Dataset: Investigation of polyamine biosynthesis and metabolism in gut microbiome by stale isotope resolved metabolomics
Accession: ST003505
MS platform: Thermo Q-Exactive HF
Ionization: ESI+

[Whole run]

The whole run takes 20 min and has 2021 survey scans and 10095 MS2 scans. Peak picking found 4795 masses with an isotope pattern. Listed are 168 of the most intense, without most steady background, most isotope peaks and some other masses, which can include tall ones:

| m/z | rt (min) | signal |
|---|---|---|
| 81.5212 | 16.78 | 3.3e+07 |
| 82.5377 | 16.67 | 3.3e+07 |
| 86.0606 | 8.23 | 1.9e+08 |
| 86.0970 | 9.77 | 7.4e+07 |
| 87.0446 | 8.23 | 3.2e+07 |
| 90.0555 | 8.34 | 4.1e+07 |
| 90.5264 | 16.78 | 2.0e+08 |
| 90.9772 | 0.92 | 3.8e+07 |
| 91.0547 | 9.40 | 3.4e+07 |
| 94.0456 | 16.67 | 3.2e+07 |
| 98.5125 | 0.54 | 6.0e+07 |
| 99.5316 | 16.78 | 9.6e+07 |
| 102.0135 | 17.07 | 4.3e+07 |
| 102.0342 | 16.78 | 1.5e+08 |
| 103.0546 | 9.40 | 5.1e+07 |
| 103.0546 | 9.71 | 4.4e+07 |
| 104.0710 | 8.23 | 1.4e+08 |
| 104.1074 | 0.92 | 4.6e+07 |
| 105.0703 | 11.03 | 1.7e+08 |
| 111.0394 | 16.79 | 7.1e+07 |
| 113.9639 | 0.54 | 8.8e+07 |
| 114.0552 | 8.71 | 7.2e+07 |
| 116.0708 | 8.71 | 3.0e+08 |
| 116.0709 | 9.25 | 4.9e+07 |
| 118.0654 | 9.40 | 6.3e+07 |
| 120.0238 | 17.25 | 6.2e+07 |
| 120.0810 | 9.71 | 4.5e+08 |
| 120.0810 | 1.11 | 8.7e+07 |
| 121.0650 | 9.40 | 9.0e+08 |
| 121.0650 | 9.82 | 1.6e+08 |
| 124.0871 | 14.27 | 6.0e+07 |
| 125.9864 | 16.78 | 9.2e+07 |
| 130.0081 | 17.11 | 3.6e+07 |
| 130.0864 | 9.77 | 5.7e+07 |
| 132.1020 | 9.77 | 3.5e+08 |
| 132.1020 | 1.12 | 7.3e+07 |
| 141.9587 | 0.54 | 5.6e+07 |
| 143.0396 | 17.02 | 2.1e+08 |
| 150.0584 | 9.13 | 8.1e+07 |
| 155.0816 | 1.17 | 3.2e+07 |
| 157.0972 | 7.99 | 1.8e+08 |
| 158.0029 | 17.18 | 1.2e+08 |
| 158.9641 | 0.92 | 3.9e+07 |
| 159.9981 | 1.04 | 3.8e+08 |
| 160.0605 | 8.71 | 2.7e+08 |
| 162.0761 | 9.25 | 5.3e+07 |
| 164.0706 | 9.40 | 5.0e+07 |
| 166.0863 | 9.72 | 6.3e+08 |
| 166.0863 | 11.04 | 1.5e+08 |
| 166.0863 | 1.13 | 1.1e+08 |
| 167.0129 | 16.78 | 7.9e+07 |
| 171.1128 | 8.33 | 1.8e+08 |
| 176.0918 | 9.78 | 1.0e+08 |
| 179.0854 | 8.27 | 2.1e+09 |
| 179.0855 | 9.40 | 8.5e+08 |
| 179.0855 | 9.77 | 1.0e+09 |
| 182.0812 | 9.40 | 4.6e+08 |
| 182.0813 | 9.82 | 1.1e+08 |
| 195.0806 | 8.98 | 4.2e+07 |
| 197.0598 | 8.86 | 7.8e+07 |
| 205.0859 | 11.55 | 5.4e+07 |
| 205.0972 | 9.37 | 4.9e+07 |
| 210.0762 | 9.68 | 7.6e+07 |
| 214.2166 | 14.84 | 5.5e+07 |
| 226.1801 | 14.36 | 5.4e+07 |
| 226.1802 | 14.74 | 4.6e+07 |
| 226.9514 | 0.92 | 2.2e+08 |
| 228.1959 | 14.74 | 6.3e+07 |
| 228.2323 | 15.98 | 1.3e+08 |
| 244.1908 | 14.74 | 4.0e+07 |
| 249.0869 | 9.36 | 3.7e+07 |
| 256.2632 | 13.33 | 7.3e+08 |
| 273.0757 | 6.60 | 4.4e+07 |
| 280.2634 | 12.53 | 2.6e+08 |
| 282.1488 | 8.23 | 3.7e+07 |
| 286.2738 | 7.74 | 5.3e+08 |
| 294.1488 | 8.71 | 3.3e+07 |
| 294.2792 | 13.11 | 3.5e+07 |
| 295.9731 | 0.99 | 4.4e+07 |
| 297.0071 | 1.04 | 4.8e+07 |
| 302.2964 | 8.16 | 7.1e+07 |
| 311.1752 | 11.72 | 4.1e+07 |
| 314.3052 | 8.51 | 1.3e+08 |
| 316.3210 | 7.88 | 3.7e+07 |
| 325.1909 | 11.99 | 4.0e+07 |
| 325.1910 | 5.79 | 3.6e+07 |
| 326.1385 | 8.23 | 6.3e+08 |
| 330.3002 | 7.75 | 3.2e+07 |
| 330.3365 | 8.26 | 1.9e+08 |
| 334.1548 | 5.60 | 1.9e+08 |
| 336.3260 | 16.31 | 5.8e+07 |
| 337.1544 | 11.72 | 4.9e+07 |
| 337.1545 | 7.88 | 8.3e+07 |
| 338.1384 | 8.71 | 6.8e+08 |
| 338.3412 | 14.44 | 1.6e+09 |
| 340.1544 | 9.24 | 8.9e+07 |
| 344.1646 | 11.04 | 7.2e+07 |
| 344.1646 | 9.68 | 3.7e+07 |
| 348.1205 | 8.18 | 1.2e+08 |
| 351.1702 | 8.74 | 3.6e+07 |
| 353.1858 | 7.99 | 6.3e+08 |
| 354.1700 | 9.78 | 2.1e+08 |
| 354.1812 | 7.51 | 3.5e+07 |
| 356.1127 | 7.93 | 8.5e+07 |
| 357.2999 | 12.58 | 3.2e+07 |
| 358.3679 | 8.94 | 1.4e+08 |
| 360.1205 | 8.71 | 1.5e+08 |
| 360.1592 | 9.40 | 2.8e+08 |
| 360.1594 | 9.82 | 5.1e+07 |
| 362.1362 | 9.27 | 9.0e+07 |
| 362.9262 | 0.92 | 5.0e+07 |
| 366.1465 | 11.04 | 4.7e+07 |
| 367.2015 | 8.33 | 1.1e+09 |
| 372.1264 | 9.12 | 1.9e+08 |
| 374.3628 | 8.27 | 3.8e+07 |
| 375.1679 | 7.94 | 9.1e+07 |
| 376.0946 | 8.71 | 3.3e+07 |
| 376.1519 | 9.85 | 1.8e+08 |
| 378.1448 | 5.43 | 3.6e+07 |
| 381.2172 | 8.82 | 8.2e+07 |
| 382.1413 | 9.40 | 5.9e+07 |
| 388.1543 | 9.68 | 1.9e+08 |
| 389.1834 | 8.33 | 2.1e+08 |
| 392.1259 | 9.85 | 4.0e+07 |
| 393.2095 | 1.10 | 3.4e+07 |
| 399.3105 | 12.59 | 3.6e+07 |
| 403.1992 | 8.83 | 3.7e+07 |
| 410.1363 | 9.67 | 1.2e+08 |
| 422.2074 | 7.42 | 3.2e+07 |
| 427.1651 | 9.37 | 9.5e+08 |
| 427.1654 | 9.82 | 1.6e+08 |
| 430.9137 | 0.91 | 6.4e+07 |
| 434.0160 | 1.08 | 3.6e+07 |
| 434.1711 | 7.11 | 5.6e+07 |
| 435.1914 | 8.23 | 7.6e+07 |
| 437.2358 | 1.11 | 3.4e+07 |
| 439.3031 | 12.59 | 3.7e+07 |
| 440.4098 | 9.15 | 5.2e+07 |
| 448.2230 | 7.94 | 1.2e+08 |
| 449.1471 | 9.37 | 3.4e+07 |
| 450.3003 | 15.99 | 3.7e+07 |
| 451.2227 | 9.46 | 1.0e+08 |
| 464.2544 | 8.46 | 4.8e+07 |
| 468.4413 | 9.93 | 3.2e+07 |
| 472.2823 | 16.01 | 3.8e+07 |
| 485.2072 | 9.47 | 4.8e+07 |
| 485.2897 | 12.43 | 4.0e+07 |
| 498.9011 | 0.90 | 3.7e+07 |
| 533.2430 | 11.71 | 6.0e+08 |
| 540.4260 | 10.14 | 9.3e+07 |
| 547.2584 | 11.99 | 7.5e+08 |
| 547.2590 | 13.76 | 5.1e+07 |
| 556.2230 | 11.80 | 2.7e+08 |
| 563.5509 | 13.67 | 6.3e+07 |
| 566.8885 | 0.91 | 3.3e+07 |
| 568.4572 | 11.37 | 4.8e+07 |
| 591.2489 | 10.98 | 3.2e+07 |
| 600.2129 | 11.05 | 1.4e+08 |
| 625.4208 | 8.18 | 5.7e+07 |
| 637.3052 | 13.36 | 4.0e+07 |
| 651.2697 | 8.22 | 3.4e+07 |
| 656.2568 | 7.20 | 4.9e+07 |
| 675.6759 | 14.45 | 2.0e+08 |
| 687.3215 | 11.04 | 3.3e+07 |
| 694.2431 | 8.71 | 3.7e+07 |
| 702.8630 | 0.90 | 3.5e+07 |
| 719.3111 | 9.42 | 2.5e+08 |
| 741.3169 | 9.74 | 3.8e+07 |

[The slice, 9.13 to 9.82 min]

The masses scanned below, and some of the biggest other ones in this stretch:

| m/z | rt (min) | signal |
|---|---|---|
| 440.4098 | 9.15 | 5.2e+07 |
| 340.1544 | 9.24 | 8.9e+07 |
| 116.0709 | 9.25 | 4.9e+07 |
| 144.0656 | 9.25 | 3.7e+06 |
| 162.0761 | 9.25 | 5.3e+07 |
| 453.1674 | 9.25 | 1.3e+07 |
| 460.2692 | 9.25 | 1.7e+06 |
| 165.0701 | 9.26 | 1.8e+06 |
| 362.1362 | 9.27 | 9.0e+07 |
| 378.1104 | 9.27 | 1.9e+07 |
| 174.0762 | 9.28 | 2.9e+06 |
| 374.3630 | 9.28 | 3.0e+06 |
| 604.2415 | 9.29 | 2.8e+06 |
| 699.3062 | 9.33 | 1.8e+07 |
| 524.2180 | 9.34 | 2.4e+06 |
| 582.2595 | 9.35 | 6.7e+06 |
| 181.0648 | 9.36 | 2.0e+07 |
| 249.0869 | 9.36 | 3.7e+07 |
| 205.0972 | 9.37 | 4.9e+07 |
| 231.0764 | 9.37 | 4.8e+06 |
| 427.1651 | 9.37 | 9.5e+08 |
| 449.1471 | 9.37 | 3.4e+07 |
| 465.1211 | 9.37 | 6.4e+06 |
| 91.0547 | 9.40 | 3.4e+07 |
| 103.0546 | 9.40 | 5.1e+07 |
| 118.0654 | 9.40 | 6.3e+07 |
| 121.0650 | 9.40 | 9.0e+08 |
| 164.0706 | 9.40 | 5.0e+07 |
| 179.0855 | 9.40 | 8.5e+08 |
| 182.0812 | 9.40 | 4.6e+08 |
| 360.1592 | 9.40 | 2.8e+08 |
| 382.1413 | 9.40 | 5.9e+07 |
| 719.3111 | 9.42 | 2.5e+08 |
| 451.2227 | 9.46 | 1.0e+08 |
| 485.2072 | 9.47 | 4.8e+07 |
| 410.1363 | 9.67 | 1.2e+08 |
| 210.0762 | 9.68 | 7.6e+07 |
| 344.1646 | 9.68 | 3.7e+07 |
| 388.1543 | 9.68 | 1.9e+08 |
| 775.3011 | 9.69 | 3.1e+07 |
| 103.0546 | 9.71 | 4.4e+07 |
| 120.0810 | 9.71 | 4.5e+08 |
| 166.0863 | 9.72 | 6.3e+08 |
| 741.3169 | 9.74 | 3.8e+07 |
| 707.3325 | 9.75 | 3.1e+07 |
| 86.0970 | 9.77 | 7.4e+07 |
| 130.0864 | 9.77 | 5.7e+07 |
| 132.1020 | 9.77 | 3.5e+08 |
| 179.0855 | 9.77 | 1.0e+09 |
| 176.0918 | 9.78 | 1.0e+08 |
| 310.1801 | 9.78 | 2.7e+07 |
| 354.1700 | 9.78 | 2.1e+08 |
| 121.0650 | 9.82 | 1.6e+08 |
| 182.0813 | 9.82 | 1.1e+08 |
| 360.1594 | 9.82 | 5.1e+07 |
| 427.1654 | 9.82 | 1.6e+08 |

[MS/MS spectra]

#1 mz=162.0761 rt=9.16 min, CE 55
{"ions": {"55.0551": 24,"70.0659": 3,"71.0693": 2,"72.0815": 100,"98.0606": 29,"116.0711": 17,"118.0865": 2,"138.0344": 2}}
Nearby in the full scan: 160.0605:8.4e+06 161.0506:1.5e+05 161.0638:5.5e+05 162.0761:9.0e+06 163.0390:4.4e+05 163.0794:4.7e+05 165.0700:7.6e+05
[M+H]+ of C6H11NO4, probably 2-(carboxyamino)-3-methylbutanoic acid, CC(C)C(NC(=O)O)C(=O)O. Likely class: Carboxylic acids and derivatives.
Candidates for C6H11NO4 [M+H]+, with the chance of each:
- 0.71 2-(carboxyamino)-3-methylbutanoic acid, CC(C)C(NC(=O)O)C(=O)O
- 0.29 other
Peak assignments:
- 116.0711 C5H10NO2+ (CH2O2 lost)
- 98.0606 C5H8NO+ (CH2O2 + H2O lost)
- 72.0815 C4H10N+ valine immonium
- 55.0551 C4H7+

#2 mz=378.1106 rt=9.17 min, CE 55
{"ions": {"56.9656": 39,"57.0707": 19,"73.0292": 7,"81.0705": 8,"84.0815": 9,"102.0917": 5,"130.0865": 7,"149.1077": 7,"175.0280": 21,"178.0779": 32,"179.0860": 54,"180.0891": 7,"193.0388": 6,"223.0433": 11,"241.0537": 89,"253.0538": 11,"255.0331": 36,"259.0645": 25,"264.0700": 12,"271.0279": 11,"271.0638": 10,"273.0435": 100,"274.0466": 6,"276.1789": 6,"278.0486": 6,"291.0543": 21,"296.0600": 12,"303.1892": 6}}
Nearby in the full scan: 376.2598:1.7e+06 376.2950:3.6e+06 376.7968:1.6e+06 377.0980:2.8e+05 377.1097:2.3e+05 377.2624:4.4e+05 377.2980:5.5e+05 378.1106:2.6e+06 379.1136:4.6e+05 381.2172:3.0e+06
Composition C20H21KNO4+; not identified further. Another ion of the same compound would help confirm this.

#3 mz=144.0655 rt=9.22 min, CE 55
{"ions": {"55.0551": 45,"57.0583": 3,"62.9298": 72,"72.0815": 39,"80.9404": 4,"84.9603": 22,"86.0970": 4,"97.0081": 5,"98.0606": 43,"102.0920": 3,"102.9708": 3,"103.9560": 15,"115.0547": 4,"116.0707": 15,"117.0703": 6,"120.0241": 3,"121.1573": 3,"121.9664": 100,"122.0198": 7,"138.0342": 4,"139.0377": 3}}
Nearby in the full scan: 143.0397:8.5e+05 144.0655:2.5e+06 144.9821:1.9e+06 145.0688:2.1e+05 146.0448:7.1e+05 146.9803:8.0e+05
Composition C6H10NO3+; not identified further. Another ion of the same compound would help confirm this. Some main peaks are unassigned, so the spectrum may be mixed.

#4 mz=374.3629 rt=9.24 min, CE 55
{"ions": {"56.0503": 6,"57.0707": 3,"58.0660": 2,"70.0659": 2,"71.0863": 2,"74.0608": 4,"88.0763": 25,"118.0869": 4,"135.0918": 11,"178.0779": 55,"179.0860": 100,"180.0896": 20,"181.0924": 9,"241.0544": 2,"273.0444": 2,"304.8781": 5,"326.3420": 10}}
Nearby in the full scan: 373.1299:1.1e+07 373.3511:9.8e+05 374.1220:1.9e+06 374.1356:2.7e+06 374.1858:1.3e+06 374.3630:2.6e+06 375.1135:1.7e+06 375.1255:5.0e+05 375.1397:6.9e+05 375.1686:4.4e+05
Ion formula probably C22H48NO3+. The spectrum may be mixed.

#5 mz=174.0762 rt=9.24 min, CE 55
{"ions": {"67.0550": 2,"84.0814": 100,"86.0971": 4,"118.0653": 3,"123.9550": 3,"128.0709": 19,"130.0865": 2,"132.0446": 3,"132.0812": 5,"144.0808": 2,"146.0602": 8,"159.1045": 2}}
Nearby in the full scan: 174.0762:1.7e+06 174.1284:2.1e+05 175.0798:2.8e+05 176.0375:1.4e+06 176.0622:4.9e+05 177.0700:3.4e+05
Ion C7H12NO4+, likely [M+H]+ of C7H11NO4; structure open.
Candidates for C7H11NO4 [M+H]+, with the chance of each:
- 0.10 1-(carboxyamino)cyclopentane-1-carboxylic acid, O=C(O)NC1(C(=O)O)CCCC1
- 0.90 other
Peak assignments:
- 128.0709 C6H10NO2+ (CH2O2 lost)
- 84.0814 C5H10N+ (C2H2O4 lost)

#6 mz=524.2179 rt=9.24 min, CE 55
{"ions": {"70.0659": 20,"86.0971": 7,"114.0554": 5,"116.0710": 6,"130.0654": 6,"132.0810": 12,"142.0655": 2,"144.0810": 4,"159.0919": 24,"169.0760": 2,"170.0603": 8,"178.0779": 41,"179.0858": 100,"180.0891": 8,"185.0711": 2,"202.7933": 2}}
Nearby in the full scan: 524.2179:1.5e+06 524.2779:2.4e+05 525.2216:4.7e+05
Tentatively O=C(NC(Cc1c[nH]c2ccccc12)C(=O)N1CCCC1C(=O)O)OCC1c2ccccc2-c2ccccc21 or a related isomer (C31H29N3O5, [M+H]+). Likely class: Fluorenes.
Peak assignments:
- 179.0858 C14H11+
- 178.0779 C14H10+•
- 170.0603 C11H8NO+
- 159.0919 C10H11N2+
- 132.0810 C9H10N+
- 130.0654 C9H8N+
- 116.0710 C5H10NO2+
- 114.0554 C5H8NO2+
- 86.0971 C5H12N+
- 70.0659 C4H8N+

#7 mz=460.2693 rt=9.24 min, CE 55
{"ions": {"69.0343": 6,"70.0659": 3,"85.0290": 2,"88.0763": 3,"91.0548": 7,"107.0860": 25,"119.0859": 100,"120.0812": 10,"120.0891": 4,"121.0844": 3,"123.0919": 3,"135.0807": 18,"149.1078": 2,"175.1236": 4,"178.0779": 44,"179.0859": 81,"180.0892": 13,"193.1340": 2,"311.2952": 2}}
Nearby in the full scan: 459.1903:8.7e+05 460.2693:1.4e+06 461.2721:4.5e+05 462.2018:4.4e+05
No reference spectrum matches. No confident formula. Small ions: 135.0807 C9H11O+, 120.0812 C8H10N+, 119.0859 C9H11+, 107.0860 C8H11+, 91.0548 C7H7+.

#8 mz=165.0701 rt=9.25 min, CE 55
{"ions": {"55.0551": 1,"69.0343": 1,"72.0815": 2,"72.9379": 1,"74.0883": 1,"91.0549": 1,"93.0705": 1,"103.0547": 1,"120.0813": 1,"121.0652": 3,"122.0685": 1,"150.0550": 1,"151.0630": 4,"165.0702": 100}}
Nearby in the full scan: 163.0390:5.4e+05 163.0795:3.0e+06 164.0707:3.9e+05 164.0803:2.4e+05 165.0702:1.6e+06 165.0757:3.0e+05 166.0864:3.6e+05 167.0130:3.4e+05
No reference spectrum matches. No confident formula. Small ions: 91.0549 C7H7+, 72.0815 C4H10N+.

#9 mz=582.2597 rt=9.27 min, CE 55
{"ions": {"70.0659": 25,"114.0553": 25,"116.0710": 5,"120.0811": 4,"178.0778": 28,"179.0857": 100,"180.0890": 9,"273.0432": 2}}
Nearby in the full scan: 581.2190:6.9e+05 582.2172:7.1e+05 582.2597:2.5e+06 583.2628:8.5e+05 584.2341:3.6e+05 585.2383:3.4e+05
Ion formula probably C34H36N3O6+.
Peak assignments:
- 179.0857 C14H11+
- 178.0778 C14H10+•
- 120.0811 C8H10N+
- 116.0710 C5H10NO2+
- 114.0553 C5H8NO2+
- 70.0659 C4H8N+

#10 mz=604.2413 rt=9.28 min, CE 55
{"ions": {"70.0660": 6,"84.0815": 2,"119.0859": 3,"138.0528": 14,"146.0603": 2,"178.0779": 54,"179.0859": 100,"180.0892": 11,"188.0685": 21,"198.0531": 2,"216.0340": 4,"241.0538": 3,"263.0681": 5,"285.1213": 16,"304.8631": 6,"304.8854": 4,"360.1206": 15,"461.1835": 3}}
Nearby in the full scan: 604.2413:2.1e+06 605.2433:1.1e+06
Ion formula probably C34H35N3NaO6+. Another ion of the same compound would help confirm this.
Peak assignments:
- 360.1206 C17H18N3O6+
- 285.1213 C13H19NO6+•
- 188.0685 C9H11NNaO2+
- 179.0859 C14H11+
- 178.0779 C14H10+•
- 138.0528 C5H9NNaO2+
- 70.0660 C4H8N+

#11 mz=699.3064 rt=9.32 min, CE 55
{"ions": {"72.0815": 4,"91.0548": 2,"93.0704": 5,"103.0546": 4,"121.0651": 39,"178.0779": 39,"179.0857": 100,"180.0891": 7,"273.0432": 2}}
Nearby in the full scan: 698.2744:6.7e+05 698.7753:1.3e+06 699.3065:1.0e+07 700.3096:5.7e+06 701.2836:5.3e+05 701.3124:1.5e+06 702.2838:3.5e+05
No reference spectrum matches. No confident formula. Small ions: 121.0651 C8H9O+, 93.0704 C7H9+.

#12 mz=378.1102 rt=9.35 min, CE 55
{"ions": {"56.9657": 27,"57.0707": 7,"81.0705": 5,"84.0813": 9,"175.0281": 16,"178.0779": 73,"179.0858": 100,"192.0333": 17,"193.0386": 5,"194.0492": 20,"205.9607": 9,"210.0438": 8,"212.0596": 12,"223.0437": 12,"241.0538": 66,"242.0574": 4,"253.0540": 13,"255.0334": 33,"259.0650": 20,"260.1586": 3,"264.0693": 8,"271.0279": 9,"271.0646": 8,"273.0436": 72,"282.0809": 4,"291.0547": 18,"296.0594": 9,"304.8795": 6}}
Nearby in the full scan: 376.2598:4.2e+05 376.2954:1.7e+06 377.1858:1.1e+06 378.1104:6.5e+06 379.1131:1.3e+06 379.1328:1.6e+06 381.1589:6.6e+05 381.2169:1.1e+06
Composition C20H21KNO4+; not identified further. Another ion of the same compound would help confirm this.

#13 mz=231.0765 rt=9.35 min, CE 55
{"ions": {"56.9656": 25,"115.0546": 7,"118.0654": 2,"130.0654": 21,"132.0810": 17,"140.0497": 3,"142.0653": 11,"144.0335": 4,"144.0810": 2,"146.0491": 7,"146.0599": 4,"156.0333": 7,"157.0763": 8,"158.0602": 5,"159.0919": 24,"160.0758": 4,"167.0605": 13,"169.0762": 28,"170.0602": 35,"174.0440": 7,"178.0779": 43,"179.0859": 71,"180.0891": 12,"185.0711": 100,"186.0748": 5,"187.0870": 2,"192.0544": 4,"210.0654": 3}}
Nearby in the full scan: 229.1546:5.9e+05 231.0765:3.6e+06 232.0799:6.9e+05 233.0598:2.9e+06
Ion C12H11N2O3+, likely [M+H]+ of C12H10N2O3; structure open.
Peak assignments:
- 185.0711 C11H9N2O+ (CH2O2 lost)
- 170.0602 C11H8NO+ (CH3NO2 lost)
- 169.0762 C11H9N2+ (CH2O3 lost)
- 167.0605 C11H7N2+ (CH2O2 + H2O lost)
- 160.0758 C10H10NO+ (C2HNO2 lost)
- 159.0919 C10H11N2+ (C2O3 lost)
- 158.0602 C10H8NO+ (C2H3NO2 lost)
- 157.0763 C10H9N2+ (C2H2O3 lost)
- 146.0599 C9H8NO+ (C3H3NO2 lost)
- 142.0653 C10H8N+ (C2H3NO3 lost)
- 132.0810 C9H10N+ (C3HNO3 lost)
- 130.0654 C9H8N+
- 115.0546 C9H7+

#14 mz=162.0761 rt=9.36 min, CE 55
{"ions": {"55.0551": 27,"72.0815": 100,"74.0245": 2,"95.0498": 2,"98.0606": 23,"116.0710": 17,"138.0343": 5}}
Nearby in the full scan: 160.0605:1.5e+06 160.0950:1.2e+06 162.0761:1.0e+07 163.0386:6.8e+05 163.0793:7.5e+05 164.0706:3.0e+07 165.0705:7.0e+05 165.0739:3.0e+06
[M+H]+ of C6H11NO4, probably 2-(carboxyamino)-3-methylbutanoic acid, CC(C)C(NC(=O)O)C(=O)O. Likely class: Carboxylic acids and derivatives.
Candidates for C6H11NO4 [M+H]+, with the chance of each:
- 0.71 2-(carboxyamino)-3-methylbutanoic acid, CC(C)C(NC(=O)O)C(=O)O
- 0.29 other
Peak assignments:
- 116.0710 C5H10NO2+ (CH2O2 lost)
- 98.0606 C5H8NO+ (CH2O2 + H2O lost)
- 72.0815 C4H10N+ valine immonium
- 55.0551 C4H7+

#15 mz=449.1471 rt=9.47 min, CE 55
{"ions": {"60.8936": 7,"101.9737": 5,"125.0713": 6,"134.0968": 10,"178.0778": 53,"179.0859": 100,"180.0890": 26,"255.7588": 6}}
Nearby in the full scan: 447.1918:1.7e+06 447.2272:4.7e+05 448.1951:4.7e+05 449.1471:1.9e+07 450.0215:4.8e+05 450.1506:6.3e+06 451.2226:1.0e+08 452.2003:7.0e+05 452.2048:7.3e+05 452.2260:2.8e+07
[M+Na]+ of C26H22N2O4, probably O=C(NC(Cc1c[nH]c2ccccc12)C(=O)O)OCC1c2ccccc2-c2ccccc21. Another ion of the same compound would help confirm this.
Peak assignments:
- 179.0859 C14H11+ (piece *CC1c2ccccc2-c2ccccc21)
- 178.0778 C14H10+•
- 134.0968 C9H12N+
- 125.0713 C6H9N2O+

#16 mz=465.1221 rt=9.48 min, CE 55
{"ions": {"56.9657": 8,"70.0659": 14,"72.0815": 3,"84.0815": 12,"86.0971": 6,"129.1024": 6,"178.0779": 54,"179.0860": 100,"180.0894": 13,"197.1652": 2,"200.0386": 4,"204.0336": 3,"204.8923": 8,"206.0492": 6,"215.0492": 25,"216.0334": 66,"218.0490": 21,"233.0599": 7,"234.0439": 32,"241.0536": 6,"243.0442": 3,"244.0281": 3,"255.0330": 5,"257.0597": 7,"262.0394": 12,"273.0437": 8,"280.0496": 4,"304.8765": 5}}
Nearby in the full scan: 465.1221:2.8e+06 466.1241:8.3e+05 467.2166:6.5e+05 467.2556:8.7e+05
Appears at about the same time as scan 15, and the two masses fit one molecule, C26H22N2O4, as [M+Na]+ there and [M+K]+ here. From this scan alone: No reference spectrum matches. No confident formula. Small ions: 129.1024 C6H13N2O+, 86.0971 C5H12N+, 84.0815 C5H10N+.

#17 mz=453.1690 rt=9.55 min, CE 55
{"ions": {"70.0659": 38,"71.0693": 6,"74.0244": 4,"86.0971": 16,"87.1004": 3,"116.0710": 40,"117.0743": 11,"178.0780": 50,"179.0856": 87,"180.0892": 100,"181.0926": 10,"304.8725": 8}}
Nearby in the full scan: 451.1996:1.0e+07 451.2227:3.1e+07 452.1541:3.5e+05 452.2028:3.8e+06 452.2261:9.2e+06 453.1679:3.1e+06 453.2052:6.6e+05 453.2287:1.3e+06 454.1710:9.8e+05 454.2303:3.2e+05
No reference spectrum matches. No confident formula. Small ions: 116.0710 C5H10NO2+, 86.0971 C5H12N+, 70.0659 C4H8N+.

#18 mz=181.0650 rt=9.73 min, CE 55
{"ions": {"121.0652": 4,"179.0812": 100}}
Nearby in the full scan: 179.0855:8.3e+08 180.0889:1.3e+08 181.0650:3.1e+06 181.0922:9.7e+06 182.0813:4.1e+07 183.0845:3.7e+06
Ion C13H9O+, likely [M+H]+ of C13H8O; structure open. Some main peaks are unassigned, so the spectrum may be mixed. The spectrum may be mixed.

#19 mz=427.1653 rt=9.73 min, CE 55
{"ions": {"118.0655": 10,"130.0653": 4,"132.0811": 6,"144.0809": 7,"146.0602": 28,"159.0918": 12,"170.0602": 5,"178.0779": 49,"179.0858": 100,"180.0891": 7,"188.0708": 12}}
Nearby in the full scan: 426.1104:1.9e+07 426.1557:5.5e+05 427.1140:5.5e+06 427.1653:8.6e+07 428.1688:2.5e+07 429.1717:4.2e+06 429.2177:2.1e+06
This mass peaks at the same time as that of scan 15, and the two masses fit one molecule, C26H22N2O4, as [M+Na]+ there and [M+H]+ here. O=C(NC(Cc1c[nH]c2ccccc12)C(=O)O)OCC1c2ccccc2-c2ccccc21; C26H22N2O4, [M+H]+. No standard was run. Likely class: Fluorenes.
Candidates for C26H22N2O4 [M+H]+, with the chance of each:
- 0.90 O=C(NC(Cc1c[nH]c2ccccc12)C(=O)O)OCC1c2ccccc2-c2ccccc21
- 0.10 other
Peak assignments:
- 188.0708 C11H10NO2+ (piece *C(Cc1c[nH]c2ccccc12)C(=O)O)
- 179.0858 C14H11+ (piece *CC1c2ccccc2-c2ccccc21)
- 178.0779 C14H10+•
- 170.0602 C11H8NO+
- 159.0918 C10H11N2+ tryptophan immonium
- 146.0602 C9H8NO+
- 144.0809 C10H10N+
- 132.0811 C9H10N+ (piece *Cc1c[nH]c2ccccc12)
- 118.0655 C8H8N+ (piece *c1c[nH]c2ccccc12)

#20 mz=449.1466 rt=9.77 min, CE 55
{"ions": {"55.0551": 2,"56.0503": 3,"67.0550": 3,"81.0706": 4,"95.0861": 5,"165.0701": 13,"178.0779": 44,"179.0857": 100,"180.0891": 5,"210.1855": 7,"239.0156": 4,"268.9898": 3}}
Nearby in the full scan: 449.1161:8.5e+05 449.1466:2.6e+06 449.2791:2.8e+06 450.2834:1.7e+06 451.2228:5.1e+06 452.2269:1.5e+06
[M+Na]+ of C26H22N2O4, probably O=C(NC(Cc1c[nH]c2ccccc12)C(=O)O)OCC1c2ccccc2-c2ccccc21. Likely class: Fluorenes. Another ion of the same compound would help confirm this. The spectrum may be mixed.
Peak assignments:
- 179.0857 C14H11+ (piece *CC1c2ccccc2-c2ccccc21)
- 178.0779 C14H10+•
- 165.0701 C13H9+ (piece *C1c2ccccc2-c2ccccc21)
- 95.0861 C7H11+

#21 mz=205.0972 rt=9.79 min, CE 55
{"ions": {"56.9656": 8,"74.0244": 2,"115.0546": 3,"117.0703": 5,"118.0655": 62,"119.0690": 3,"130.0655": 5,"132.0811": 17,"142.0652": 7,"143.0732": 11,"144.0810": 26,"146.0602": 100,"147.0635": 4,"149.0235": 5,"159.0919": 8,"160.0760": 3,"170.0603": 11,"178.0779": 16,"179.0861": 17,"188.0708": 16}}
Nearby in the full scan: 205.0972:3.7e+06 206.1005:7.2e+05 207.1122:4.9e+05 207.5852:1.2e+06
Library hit: Tryptophan; C11H12N2O2; [M+H]+; OC(=O)C(N)Cc1c[nH]c2ccccc12. Compound class: Organoheterocyclic compounds / Indoles and derivatives.
Peak assignments:
- 188.0708 C11H10NO2+ (NH3 lost)
- 170.0603 C11H8NO+ (H2O + NH3 lost)
- 160.0760 C10H10NO+ (CH3NO lost)
- 159.0919 C10H11N2+ tryptophan immonium
- 146.0602 C9H8NO+ (C2H5NO lost)
- 144.0810 C10H10N+ (CH3NO2 lost)
- 143.0732 C10H9N+•
- 142.0652 C10H8N+ (CH5NO2 lost)
- 132.0811 C9H10N+ (piece *Cc1c[nH]c2ccccc12)
- 130.0655 C9H8N+ indolylmethyl (quinolinium)
- 118.0655 C8H8N+ (piece *c1c[nH]c2ccccc12)
- 117.0703 C9H9+ (C2H4N2O2 lost)
- 115.0546 C9H7+ (C2H6N2O2 lost)
- 74.0244 C2H4NO2+

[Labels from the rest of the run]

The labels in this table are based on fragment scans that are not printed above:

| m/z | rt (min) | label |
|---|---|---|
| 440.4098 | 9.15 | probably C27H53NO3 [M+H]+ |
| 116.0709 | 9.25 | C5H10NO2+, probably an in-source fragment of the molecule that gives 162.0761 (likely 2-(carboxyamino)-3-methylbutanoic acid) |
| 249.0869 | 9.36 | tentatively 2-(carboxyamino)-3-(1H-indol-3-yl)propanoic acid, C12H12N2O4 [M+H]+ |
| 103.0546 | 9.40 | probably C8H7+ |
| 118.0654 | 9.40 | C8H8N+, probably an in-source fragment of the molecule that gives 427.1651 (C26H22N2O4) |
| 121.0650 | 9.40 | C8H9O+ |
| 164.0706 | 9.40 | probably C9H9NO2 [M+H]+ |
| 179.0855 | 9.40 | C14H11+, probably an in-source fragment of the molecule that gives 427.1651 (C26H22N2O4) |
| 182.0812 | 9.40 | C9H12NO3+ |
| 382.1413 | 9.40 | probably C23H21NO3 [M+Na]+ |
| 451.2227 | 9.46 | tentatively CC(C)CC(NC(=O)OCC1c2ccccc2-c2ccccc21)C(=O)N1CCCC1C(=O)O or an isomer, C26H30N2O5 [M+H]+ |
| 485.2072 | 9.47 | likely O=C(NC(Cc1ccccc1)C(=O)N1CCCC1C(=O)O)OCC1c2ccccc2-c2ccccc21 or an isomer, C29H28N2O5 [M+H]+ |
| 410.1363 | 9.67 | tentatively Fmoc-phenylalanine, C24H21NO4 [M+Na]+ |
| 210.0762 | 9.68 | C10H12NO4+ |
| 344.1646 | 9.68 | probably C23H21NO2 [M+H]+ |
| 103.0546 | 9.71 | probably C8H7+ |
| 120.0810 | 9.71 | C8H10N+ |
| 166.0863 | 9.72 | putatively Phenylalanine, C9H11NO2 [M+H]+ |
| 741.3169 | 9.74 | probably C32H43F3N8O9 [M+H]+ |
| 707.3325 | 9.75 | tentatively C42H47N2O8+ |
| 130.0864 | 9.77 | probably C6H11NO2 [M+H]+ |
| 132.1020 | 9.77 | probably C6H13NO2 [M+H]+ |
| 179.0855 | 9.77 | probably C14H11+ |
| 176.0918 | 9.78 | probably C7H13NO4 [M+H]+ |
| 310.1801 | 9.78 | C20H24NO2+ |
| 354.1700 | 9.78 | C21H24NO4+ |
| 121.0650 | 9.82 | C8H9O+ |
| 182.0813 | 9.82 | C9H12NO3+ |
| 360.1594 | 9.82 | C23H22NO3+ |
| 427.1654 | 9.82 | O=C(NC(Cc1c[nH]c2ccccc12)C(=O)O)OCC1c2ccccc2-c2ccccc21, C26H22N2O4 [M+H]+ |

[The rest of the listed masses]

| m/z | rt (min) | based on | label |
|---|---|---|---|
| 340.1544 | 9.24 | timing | probably [M+H]+ of the molecule that gives 378.1104 (C20H21NO4) |
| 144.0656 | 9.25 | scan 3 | probably C6H10NO3+ (the spectrum may be mixed) |
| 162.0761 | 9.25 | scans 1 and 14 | likely 2-(carboxyamino)-3-methylbutanoic acid, C6H11NO4 [M+H]+ |
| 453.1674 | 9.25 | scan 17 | unassigned |
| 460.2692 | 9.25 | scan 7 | unassigned |
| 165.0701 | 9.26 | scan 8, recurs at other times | unassigned (perhaps background, or a peak's tail) |
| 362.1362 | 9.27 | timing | probably [M+Na]+ of the molecule that gives 378.1104 (C20H21NO4) |
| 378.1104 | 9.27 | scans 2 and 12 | probably C20H21KNO4+, which with 340.1544 and 362.1362 fits [M+K]+ of C20H21NO4 |
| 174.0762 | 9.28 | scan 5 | probably C7H11NO4 [M+H]+ |
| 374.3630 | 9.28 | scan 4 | tentatively C22H48NO3+ (the spectrum may be mixed) |
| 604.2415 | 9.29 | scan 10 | tentatively C34H35N3NaO6+ |
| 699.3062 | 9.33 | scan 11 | unassigned |
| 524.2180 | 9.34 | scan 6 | tentatively O=C(NC(Cc1c[nH]c2ccccc12)C(=O)N1CCCC1C(=O)O)OCC1c2ccccc2-c2ccccc21 or an isomer, C31H29N3O5 [M+H]+ |
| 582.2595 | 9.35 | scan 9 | tentatively C34H36N3O6+ |
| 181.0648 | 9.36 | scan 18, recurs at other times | probably C13H8O [M+H]+ (the spectrum may be mixed) (perhaps background, or a peak's tail) |
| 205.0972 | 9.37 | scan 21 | putatively Tryptophan, C11H12N2O2 [M+H]+ |
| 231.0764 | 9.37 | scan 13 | probably C12H10N2O3 [M+H]+ |
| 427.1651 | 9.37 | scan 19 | O=C(NC(Cc1c[nH]c2ccccc12)C(=O)O)OCC1c2ccccc2-c2ccccc21, C26H22N2O4 [M+H]+ |
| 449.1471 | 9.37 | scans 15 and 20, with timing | probably [M+Na]+ of the molecule that gives 427.1651 (C26H22N2O4) |
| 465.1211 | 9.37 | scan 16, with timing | probably [M+K]+ of the molecule that gives 427.1651 (C26H22N2O4) |
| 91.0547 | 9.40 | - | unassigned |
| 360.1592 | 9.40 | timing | probably [M+H]+ of the molecule that gives 382.1413 (C23H21NO3) |
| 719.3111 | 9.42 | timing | probably [2M+H]+ of the molecule that gives 382.1413 (C23H21NO3) |
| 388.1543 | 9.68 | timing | probably [M+H]+ of the molecule that gives 410.1363 (tentatively Fmoc-phenylalanine) |
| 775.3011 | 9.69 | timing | probably [2M+H]+ of the molecule that gives 410.1363 (tentatively Fmoc-phenylalanine) |
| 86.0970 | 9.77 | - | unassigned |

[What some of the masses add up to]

- At 9.25 min, 2 masses probably come from one molecule, likely 2-(carboxyamino)-3-methylbutanoic acid (C6H11NO4): 162.0761 [M+H]+ and 116.0709 fragment.
- At 9.27 min, 3 masses probably come from one molecule, C20H21NO4: 378.1104 [M+K]+, 340.1544 [M+H]+ and 362.1362 [M+Na]+.
- At 9.37 min, 5 masses probably come from one molecule, O=C(NC(Cc1c[nH]c2ccccc12)C(=O)O)OCC1c2ccccc2-c2ccccc21 (C26H22N2O4): 427.1651 [M+H]+, 449.1471 [M+Na]+, 465.1211 [M+K]+, 118.0654 fragment and 179.0855 fragment.
- At 9.40 min, 3 masses probably come from one molecule, C23H21NO3: 382.1413 [M+Na]+, 360.1592 [M+H]+ and 719.3111 [2M+H]+.
- At 9.67 min, 3 masses probably come from one molecule, tentatively Fmoc-phenylalanine (C24H21NO4): 410.1363 [M+Na]+, 388.1543 [M+H]+ and 775.3011 [2M+H]+.